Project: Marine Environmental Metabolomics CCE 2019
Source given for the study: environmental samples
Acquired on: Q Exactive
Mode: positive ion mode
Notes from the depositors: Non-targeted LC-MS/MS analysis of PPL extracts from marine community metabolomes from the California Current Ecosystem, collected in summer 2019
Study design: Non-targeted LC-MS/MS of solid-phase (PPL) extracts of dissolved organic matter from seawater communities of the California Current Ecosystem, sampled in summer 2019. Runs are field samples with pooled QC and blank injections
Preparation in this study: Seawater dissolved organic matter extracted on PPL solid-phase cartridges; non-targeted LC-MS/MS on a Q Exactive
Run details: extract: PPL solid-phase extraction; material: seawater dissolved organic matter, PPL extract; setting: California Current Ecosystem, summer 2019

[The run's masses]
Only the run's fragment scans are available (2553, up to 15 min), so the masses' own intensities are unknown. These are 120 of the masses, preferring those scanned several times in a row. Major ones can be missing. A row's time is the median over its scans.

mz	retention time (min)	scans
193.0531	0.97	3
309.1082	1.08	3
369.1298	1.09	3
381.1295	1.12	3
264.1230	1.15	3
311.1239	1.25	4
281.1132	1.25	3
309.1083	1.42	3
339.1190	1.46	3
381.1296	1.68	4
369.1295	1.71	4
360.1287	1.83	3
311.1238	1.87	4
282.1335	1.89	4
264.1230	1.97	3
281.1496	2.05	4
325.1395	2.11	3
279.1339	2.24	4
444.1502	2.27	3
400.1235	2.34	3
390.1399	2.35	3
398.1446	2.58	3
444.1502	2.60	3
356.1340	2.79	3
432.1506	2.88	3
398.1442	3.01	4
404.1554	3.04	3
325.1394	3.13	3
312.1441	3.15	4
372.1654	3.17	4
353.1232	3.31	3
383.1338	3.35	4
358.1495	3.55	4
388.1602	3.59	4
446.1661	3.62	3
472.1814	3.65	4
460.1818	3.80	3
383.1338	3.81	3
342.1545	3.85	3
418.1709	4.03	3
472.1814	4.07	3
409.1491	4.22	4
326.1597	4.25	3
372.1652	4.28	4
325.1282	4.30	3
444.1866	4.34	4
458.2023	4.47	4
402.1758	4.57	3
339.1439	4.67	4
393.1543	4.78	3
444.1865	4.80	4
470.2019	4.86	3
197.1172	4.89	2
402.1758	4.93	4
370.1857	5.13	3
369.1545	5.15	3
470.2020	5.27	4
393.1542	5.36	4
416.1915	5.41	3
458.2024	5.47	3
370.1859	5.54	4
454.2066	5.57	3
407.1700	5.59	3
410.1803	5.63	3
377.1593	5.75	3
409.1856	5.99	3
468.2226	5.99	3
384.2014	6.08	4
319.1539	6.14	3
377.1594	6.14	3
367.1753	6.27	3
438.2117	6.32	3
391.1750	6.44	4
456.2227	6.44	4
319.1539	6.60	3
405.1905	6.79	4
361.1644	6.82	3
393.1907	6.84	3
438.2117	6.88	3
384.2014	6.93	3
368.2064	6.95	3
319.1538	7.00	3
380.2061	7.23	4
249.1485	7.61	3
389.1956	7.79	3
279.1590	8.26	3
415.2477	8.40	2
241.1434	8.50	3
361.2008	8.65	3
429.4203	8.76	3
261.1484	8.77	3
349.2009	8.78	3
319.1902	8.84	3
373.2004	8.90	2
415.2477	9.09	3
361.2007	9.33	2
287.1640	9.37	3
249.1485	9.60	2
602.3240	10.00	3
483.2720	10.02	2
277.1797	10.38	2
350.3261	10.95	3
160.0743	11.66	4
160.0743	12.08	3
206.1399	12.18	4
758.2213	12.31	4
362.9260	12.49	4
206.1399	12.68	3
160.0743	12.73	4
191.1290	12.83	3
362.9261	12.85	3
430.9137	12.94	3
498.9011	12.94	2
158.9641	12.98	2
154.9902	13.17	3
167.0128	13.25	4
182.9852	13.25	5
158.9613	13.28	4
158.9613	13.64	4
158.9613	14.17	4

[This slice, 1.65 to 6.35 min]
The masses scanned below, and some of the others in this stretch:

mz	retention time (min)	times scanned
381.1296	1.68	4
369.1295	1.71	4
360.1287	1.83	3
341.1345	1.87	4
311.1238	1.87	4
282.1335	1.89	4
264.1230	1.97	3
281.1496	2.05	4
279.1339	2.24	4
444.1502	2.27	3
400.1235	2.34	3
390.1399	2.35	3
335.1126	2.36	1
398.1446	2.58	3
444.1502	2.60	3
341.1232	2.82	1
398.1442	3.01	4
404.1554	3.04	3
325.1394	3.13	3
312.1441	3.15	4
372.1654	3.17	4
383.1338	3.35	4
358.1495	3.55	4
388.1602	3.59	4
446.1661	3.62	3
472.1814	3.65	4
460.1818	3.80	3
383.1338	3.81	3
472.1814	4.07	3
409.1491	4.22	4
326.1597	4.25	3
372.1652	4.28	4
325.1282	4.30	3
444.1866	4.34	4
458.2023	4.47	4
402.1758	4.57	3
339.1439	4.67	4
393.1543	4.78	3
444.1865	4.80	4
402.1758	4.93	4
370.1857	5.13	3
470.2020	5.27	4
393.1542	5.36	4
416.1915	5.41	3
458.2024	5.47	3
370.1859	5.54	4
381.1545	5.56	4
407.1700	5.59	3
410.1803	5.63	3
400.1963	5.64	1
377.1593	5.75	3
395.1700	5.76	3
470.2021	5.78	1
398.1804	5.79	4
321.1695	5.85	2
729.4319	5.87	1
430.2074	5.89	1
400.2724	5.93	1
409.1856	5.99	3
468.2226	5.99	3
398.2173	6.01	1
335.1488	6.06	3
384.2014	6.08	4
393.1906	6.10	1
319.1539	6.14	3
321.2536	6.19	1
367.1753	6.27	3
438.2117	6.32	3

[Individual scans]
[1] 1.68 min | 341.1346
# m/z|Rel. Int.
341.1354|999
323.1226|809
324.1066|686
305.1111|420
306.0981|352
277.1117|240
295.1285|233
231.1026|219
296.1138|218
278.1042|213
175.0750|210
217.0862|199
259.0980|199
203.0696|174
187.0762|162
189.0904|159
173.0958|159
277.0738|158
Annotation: Composition C15H21N2O7+; not identified further. Estimated probability 0.95.
Peaks:
  175.0750 = C11H11O2+
  187.0762 = C12H11O2+
  217.0862 = C13H13O3+
  231.1026 = C14H15O3+
  296.1138 = C14H18NO6+
  306.0981 = C15H16NO6+
  341.1354 = C15H21N2O7+ (precursor)

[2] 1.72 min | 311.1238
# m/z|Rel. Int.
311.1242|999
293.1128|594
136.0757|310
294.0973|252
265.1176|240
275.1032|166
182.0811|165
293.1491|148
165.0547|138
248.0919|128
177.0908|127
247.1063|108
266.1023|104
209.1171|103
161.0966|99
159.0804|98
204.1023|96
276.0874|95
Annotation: Composition C14H19N2O6+; not identified further. Estimated probability 1.00. Class: Carboxylic acids and derivatives.
Peaks:
  136.0757 = C8H10NO+
  159.0804 = C11H11O+
  161.0966 = C11H13O+
  165.0547 = C9H9O3+
  177.0908 = C11H13O2+
  182.0811 = C9H12NO3+
  204.1023 = C12H14NO2+
  209.1171 = C12H17O3+
  248.0919 = C13H14NO4+
  266.1023 = C13H16NO5+
  275.1032 = C14H15N2O4+
  276.0874 = C14H14NO5+
  294.0973 = C14H16NO6+
  311.1242 = C14H19N2O6+ (precursor)

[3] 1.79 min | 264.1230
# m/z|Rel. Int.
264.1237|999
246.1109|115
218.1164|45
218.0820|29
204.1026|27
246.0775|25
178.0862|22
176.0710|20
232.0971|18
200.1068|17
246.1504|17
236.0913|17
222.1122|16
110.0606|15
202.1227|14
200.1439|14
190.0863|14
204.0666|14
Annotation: Composition C14H18NO4+; not identified further.

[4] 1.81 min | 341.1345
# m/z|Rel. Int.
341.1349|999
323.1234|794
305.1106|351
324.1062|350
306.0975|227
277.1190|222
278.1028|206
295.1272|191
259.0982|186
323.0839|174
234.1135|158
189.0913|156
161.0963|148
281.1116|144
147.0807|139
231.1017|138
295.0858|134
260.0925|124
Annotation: Composition C15H21N2O7+; not identified further. Estimated probability 0.95.
Peaks:
  147.0807 = C10H11O+
  161.0963 = C11H13O+
  189.0913 = C12H13O2+
  231.1017 = C14H15O3+
  234.1135 = C13H16NO3+
  260.0925 = C14H14NO4+
  277.1190 = C14H17N2O4+
  278.1028 = C14H16NO5+
  306.0975 = C15H16NO6+
  341.1349 = C15H21N2O7+ (precursor)

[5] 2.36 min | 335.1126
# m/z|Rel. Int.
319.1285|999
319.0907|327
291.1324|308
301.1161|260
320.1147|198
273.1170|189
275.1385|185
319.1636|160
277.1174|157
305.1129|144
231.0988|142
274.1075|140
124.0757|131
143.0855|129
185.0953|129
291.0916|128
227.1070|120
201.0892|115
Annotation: Low-mass fragments fit 143.0855 C11H11+, 124.0757 C7H10NO+.

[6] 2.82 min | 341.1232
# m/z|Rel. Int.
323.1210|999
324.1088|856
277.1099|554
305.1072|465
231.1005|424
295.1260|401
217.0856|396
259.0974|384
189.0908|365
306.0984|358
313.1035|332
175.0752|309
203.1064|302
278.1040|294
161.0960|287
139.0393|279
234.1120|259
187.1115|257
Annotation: Ion formula probably C16H21O8+. This spectrum alone may not be enough to confirm it.

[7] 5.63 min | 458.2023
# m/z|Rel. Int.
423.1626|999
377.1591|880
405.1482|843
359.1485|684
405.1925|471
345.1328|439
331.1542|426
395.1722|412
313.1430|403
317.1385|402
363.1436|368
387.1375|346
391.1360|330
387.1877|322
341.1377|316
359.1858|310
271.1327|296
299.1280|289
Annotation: C21H32NO10+; most likely C21H28O10 as [M+NH4]+. No structure assigned.

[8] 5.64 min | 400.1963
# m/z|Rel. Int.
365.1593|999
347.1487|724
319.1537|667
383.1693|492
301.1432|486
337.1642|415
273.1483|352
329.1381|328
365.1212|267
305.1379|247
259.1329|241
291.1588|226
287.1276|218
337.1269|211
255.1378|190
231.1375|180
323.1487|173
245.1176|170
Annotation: C19H30NO8+; most likely C19H26O8 as [M+NH4]+. No structure assigned.

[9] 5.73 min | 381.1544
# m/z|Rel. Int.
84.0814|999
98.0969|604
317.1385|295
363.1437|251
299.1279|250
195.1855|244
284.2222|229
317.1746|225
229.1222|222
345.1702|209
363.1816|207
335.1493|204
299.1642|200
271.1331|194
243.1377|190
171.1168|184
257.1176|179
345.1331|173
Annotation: Precursor loses CH2O2 to 335.1493, CH2O2 + H2O to 317.1385. Low-mass fragments fit 171.1168 C13H15+, 98.0969 C6H12N+, 84.0814 C5H10N+.

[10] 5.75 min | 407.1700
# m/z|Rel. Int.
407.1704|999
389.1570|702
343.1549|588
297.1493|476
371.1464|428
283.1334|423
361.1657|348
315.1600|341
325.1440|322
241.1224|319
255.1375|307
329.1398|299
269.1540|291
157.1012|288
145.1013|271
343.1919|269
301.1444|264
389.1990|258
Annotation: C21H27O8+; most likely C21H26O8 as [M+H]+. No structure assigned. Estimated probability 0.84.
Peaks:
  241.1224 = C16H17O2+
  269.1540 = C18H21O2+
  283.1334 = C18H19O3+
  297.1493 = C19H21O3+
  301.1444 = C18H21O4+
  315.1600 = C19H23O4+
  325.1440 = C20H21O4+
  329.1398 = C19H21O5+
  343.1549 = C20H23O5+
  361.1657 = C20H25O6+
  407.1704 = C21H27O8+ (precursor)

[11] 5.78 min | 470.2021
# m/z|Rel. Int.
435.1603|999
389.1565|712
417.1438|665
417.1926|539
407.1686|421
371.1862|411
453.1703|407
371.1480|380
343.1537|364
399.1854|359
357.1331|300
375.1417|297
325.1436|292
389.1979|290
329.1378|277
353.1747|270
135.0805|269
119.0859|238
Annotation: C22H32NO10+; most likely C22H28O10 as [M+NH4]+. No structure assigned.

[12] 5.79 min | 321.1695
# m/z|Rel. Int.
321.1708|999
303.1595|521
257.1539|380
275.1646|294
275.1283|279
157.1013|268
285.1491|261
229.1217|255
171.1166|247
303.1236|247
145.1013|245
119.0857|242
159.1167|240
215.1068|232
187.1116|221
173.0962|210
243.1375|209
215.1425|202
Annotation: C18H25O5+; most likely C18H24O5 as [M+H]+. No structure assigned. Estimated probability 0.89.
Peaks:
  119.0857 = C9H11+
  159.1167 = C12H15+
  171.1166 = C13H15+
  187.1116 = C13H15O+
  215.1068 = C14H15O2+
  257.1539 = C17H21O2+
  275.1283 = C16H19O4+
  275.1646 = C17H23O3+
  285.1491 = C18H21O3+
  303.1595 = C18H23O4+
  321.1708 = C18H25O5+ (precursor)

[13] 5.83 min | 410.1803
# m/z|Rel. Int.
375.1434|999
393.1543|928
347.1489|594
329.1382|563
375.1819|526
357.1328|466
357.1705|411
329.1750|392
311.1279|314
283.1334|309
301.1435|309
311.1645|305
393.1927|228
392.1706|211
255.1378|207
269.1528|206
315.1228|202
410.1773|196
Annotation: Composition C20H28NO8+; not identified further. Estimated probability 1.00.
Peaks:
  255.1378 = C17H19O2+
  283.1334 = C18H19O3+
  301.1435 = C18H21O4+
  311.1279 = C19H19O4+
  315.1228 = C18H19O5+
  347.1489 = C19H23O6+
  392.1706 = C20H26NO7+
  393.1543 = C20H25O8+
  410.1773 = C20H28NO8+ (precursor)

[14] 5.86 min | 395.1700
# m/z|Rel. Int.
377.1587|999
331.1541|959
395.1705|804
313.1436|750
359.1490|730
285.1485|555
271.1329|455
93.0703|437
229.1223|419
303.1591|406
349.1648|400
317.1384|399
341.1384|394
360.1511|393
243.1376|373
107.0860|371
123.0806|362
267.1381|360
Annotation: C20H27O8+; most likely C20H26O8 as [M+H]+. No structure assigned. Estimated probability 0.87.
Peaks:
  93.0703 = C7H9+
  107.0860 = C8H11+
  123.0806 = C8H11O+
  229.1223 = C15H17O2+
  243.1376 = C16H19O2+
  267.1381 = C18H19O2+
  271.1329 = C17H19O3+
  285.1485 = C18H21O3+
  303.1591 = C18H23O4+
  313.1436 = C19H21O4+
  317.1384 = C18H21O5+
  331.1541 = C19H23O5+
  341.1384 = C20H21O5+
  349.1648 = C19H25O6+
  359.1490 = C20H23O6+
  395.1705 = C20H27O8+ (precursor)

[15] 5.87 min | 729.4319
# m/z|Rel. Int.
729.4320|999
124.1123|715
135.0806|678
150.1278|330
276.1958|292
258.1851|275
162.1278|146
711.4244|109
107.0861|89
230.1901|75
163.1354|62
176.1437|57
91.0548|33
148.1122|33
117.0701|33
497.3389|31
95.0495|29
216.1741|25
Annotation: Ion formula probably C40H61N2O10+. Estimated probability 0.56.
Peaks:
  91.0548 = C7H7+
  95.0495 = C6H7O+
  107.0861 = C8H11+
  117.0701 = C9H9+
  124.1123 = C8H14N+
  135.0806 = C9H11O+
  148.1122 = C10H14N+
  150.1278 = C10H16N+
  162.1278 = C11H16N+
  176.1437 = C12H18N+
  230.1901 = C16H24N+
  258.1851 = C17H24NO+
  276.1958 = C17H26NO2+
  497.3389 = C30H45N2O4+
  711.4244 = C40H59N2O9+
  729.4320 = C40H61N2O10+ (precursor)

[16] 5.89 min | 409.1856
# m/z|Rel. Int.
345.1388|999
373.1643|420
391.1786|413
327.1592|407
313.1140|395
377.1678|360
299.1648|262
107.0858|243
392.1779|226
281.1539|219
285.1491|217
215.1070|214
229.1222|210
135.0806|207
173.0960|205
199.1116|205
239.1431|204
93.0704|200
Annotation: C21H29O8+; most likely C21H28O8 as [M+H]+. No structure assigned. Estimated probability 0.94.
Peaks:
  93.0704 = C7H9+
  107.0858 = C8H11+
  135.0806 = C9H11O+
  199.1116 = C14H15O+
  215.1070 = C14H15O2+
  229.1222 = C15H17O2+
  239.1431 = C17H19O+
  281.1539 = C19H21O2+
  285.1491 = C18H21O3+
  299.1648 = C19H23O3+
  327.1592 = C20H23O4+

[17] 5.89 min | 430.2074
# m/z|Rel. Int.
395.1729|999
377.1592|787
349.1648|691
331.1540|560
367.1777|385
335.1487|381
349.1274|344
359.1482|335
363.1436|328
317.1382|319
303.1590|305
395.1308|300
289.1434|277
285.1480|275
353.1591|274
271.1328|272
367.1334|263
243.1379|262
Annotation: C20H32NO9+; most likely C20H28O9 as [M+NH4]+. No structure assigned.

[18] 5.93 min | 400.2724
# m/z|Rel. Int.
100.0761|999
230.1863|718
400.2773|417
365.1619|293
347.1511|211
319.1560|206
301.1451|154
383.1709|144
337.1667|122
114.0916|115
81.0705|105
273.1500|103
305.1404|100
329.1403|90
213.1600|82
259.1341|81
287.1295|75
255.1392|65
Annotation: Low-mass fragments fit 114.0916 C6H12NO+, 100.0761 C5H10NO+, 81.0705 C6H9+.

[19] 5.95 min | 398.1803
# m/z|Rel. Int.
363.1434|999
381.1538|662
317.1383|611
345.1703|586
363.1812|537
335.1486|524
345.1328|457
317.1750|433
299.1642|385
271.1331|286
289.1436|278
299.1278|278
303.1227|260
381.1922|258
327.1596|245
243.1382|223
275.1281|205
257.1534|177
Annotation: C19H28NO8+; most likely C19H24O8 as [M+NH4]+. No structure assigned.

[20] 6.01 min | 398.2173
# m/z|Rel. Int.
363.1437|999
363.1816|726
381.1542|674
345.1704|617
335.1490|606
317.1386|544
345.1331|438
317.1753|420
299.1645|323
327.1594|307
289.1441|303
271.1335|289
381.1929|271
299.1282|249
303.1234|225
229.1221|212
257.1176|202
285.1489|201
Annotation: C20H32NO7+; most likely C20H28O7 as [M+NH4]+. No structure assigned. Estimated probability 0.97.
Peaks:
  271.1335 = C17H19O3+
  285.1489 = C18H21O3+
  289.1441 = C17H21O4+
  299.1282 = C18H19O4+
  299.1645 = C19H23O3+
  303.1234 = C17H19O5+
  317.1386 = C18H21O5+
  317.1753 = C19H25O4+
  327.1594 = C20H23O4+
  335.1490 = C18H23O6+
  345.1704 = C20H25O5+
  363.1816 = C20H27O6+
  381.1929 = C20H29O7+

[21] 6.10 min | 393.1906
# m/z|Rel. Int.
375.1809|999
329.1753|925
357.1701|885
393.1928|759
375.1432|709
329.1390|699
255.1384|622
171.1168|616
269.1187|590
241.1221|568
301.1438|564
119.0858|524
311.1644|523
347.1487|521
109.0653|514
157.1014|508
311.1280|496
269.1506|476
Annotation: C21H29O7+; most likely C21H28O7 as [M+H]+. No structure assigned. Estimated probability 0.87.
Peaks:
  109.0653 = C7H9O+
  119.0858 = C9H11+
  171.1168 = C13H15+
  241.1221 = C16H17O2+
  255.1384 = C17H19O2+
  301.1438 = C18H21O4+
  311.1280 = C19H19O4+
  311.1644 = C20H23O3+
  329.1390 = C19H21O5+
  329.1753 = C20H25O4+
  357.1701 = C21H25O5+
  375.1809 = C21H27O6+
  393.1928 = C21H29O7+ (precursor)

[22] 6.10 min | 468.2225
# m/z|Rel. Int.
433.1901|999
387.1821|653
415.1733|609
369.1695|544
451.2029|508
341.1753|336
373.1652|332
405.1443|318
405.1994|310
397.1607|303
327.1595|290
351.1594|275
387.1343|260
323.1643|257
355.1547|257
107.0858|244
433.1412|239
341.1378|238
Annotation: Composition C23H34NO9+; not identified further. Estimated probability 0.99.
Peaks:
  107.0858 = C8H11+
  323.1643 = C21H23O3+
  327.1595 = C20H23O4+
  341.1753 = C21H25O4+
  351.1594 = C22H23O4+
  355.1547 = C21H23O5+
  369.1695 = C22H25O5+
  373.1652 = C21H25O6+
  387.1821 = C22H27O6+
  405.1994 = C18H31NO9+•

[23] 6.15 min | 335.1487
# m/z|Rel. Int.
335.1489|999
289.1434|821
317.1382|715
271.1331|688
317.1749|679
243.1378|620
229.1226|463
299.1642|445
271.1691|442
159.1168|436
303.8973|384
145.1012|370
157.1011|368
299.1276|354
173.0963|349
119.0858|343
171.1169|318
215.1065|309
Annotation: C18H23O6+; most likely C18H22O6 as [M+H]+. No structure assigned. Estimated probability 0.75.
Peaks:
  119.0858 = C9H11+
  159.1168 = C12H15+
  171.1169 = C13H15+
  215.1065 = C14H15O2+
  229.1226 = C15H17O2+
  243.1378 = C16H19O2+
  271.1331 = C17H19O3+
  289.1434 = C17H21O4+
  299.1276 = C18H19O4+
  317.1382 = C18H21O5+
  335.1489 = C18H23O6+ (precursor)

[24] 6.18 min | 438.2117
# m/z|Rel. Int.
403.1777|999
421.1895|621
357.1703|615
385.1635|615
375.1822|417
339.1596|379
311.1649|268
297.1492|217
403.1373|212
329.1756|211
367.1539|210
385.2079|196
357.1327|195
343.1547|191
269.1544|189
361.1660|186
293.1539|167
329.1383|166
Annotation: C22H32NO8+; most likely C22H28O8 as [M+NH4]+. No structure assigned. Estimated probability 0.95.
Peaks:
  269.1544 = C18H21O2+
  293.1539 = C20H21O2+
  297.1492 = C19H21O3+
  311.1649 = C20H23O3+
  329.1383 = C19H21O5+
  329.1756 = C20H25O4+
  339.1596 = C21H23O4+
  343.1547 = C20H23O5+
  357.1703 = C21H25O5+
  361.1660 = C20H25O6+
  367.1539 = C22H23O5+
  375.1822 = C21H27O6+

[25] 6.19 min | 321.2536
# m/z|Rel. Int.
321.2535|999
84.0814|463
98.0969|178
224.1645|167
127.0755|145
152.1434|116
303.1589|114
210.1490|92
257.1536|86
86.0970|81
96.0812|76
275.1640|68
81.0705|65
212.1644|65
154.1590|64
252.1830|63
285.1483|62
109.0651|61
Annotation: Tentative formulas, best first: C19H33N2O2+, score 0.58. Assuming C19H33N2O2+: fragments: 224.1645 C13H22NO2+, 212.1644 C12H22NO2+, 210.1490 C12H20NO2+, 154.1590 C10H20N+, 152.1434 C10H18N+, 127.0755 C7H11O2+, 109.0651 C7H9O+, 98.0969 C6H12N+, 96.0812 C6H10N+, 86.0970 C5H12N+, 84.0814 C5H10N+, 81.0705 C6H9+.

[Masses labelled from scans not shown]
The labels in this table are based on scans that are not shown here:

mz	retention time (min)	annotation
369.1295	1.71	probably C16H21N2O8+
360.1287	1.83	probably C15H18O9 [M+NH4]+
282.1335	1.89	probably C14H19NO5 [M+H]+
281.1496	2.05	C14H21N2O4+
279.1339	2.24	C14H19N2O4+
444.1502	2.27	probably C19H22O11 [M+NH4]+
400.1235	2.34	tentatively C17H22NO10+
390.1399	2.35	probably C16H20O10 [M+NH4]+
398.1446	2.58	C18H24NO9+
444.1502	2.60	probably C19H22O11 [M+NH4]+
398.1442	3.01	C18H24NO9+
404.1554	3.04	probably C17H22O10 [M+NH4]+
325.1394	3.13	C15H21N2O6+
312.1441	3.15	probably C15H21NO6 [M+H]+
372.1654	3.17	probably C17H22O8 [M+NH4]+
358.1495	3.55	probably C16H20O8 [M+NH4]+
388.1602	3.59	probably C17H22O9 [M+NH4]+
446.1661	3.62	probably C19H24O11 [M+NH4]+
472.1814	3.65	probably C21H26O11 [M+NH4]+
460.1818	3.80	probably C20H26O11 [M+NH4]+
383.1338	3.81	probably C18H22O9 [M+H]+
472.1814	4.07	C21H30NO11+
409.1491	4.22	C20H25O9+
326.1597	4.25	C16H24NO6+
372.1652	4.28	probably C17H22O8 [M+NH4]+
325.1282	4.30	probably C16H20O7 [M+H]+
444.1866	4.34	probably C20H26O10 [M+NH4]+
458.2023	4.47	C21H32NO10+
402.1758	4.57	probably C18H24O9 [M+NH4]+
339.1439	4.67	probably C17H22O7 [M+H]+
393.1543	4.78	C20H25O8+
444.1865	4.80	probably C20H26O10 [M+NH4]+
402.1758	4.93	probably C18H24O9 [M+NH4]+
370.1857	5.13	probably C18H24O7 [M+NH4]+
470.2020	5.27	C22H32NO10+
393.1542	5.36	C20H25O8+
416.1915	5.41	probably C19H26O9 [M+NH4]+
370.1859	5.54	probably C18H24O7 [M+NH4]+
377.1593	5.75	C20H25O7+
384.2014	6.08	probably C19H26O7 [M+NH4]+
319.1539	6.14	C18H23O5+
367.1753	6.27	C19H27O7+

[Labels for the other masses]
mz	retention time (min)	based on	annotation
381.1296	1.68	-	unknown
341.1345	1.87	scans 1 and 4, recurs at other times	C15H21N2O7+ (perhaps background, or a peak's tail)
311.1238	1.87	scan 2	C14H19N2O6+
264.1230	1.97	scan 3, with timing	probably [M+H-H2O]+ of the molecule that gives 282.1335 (C14H19NO5)
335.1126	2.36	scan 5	unknown
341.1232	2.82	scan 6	tentatively C16H21O8+
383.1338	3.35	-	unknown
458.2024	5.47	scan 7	probably C21H28O10 [M+NH4]+
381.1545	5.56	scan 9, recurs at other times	unknown (perhaps background, or a peak's tail)
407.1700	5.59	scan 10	probably C21H26O8 [M+H]+
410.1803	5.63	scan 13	C20H28NO8+
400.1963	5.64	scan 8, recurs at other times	probably C19H26O8 [M+NH4]+ (perhaps background, or a peak's tail)
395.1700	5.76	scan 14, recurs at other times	probably C20H26O8 [M+H]+ (perhaps background, or a peak's tail)
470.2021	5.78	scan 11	probably C22H28O10 [M+NH4]+
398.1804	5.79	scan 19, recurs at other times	probably C19H24O8 [M+NH4]+ (perhaps background, or a peak's tail)
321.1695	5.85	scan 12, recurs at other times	probably C18H24O5 [M+H]+ (perhaps background, or a peak's tail)
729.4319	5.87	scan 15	tentatively C40H61N2O10+
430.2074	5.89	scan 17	probably C20H28O9 [M+NH4]+
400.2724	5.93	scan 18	unknown
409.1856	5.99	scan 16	probably C21H28O8 [M+H]+
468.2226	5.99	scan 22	C23H34NO9+
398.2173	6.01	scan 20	probably C20H28O7 [M+NH4]+
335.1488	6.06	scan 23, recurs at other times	probably C18H22O6 [M+H]+ (perhaps background, or a peak's tail)
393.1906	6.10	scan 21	probably C21H28O7 [M+H]+
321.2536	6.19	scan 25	unknown
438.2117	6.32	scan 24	probably C22H28O8 [M+NH4]+

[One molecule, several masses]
- At 1.89 min, 2 masses probably come from one molecule, C14H19NO5: 282.1335 [M+H]+ and 264.1230 [M+H-H2O]+.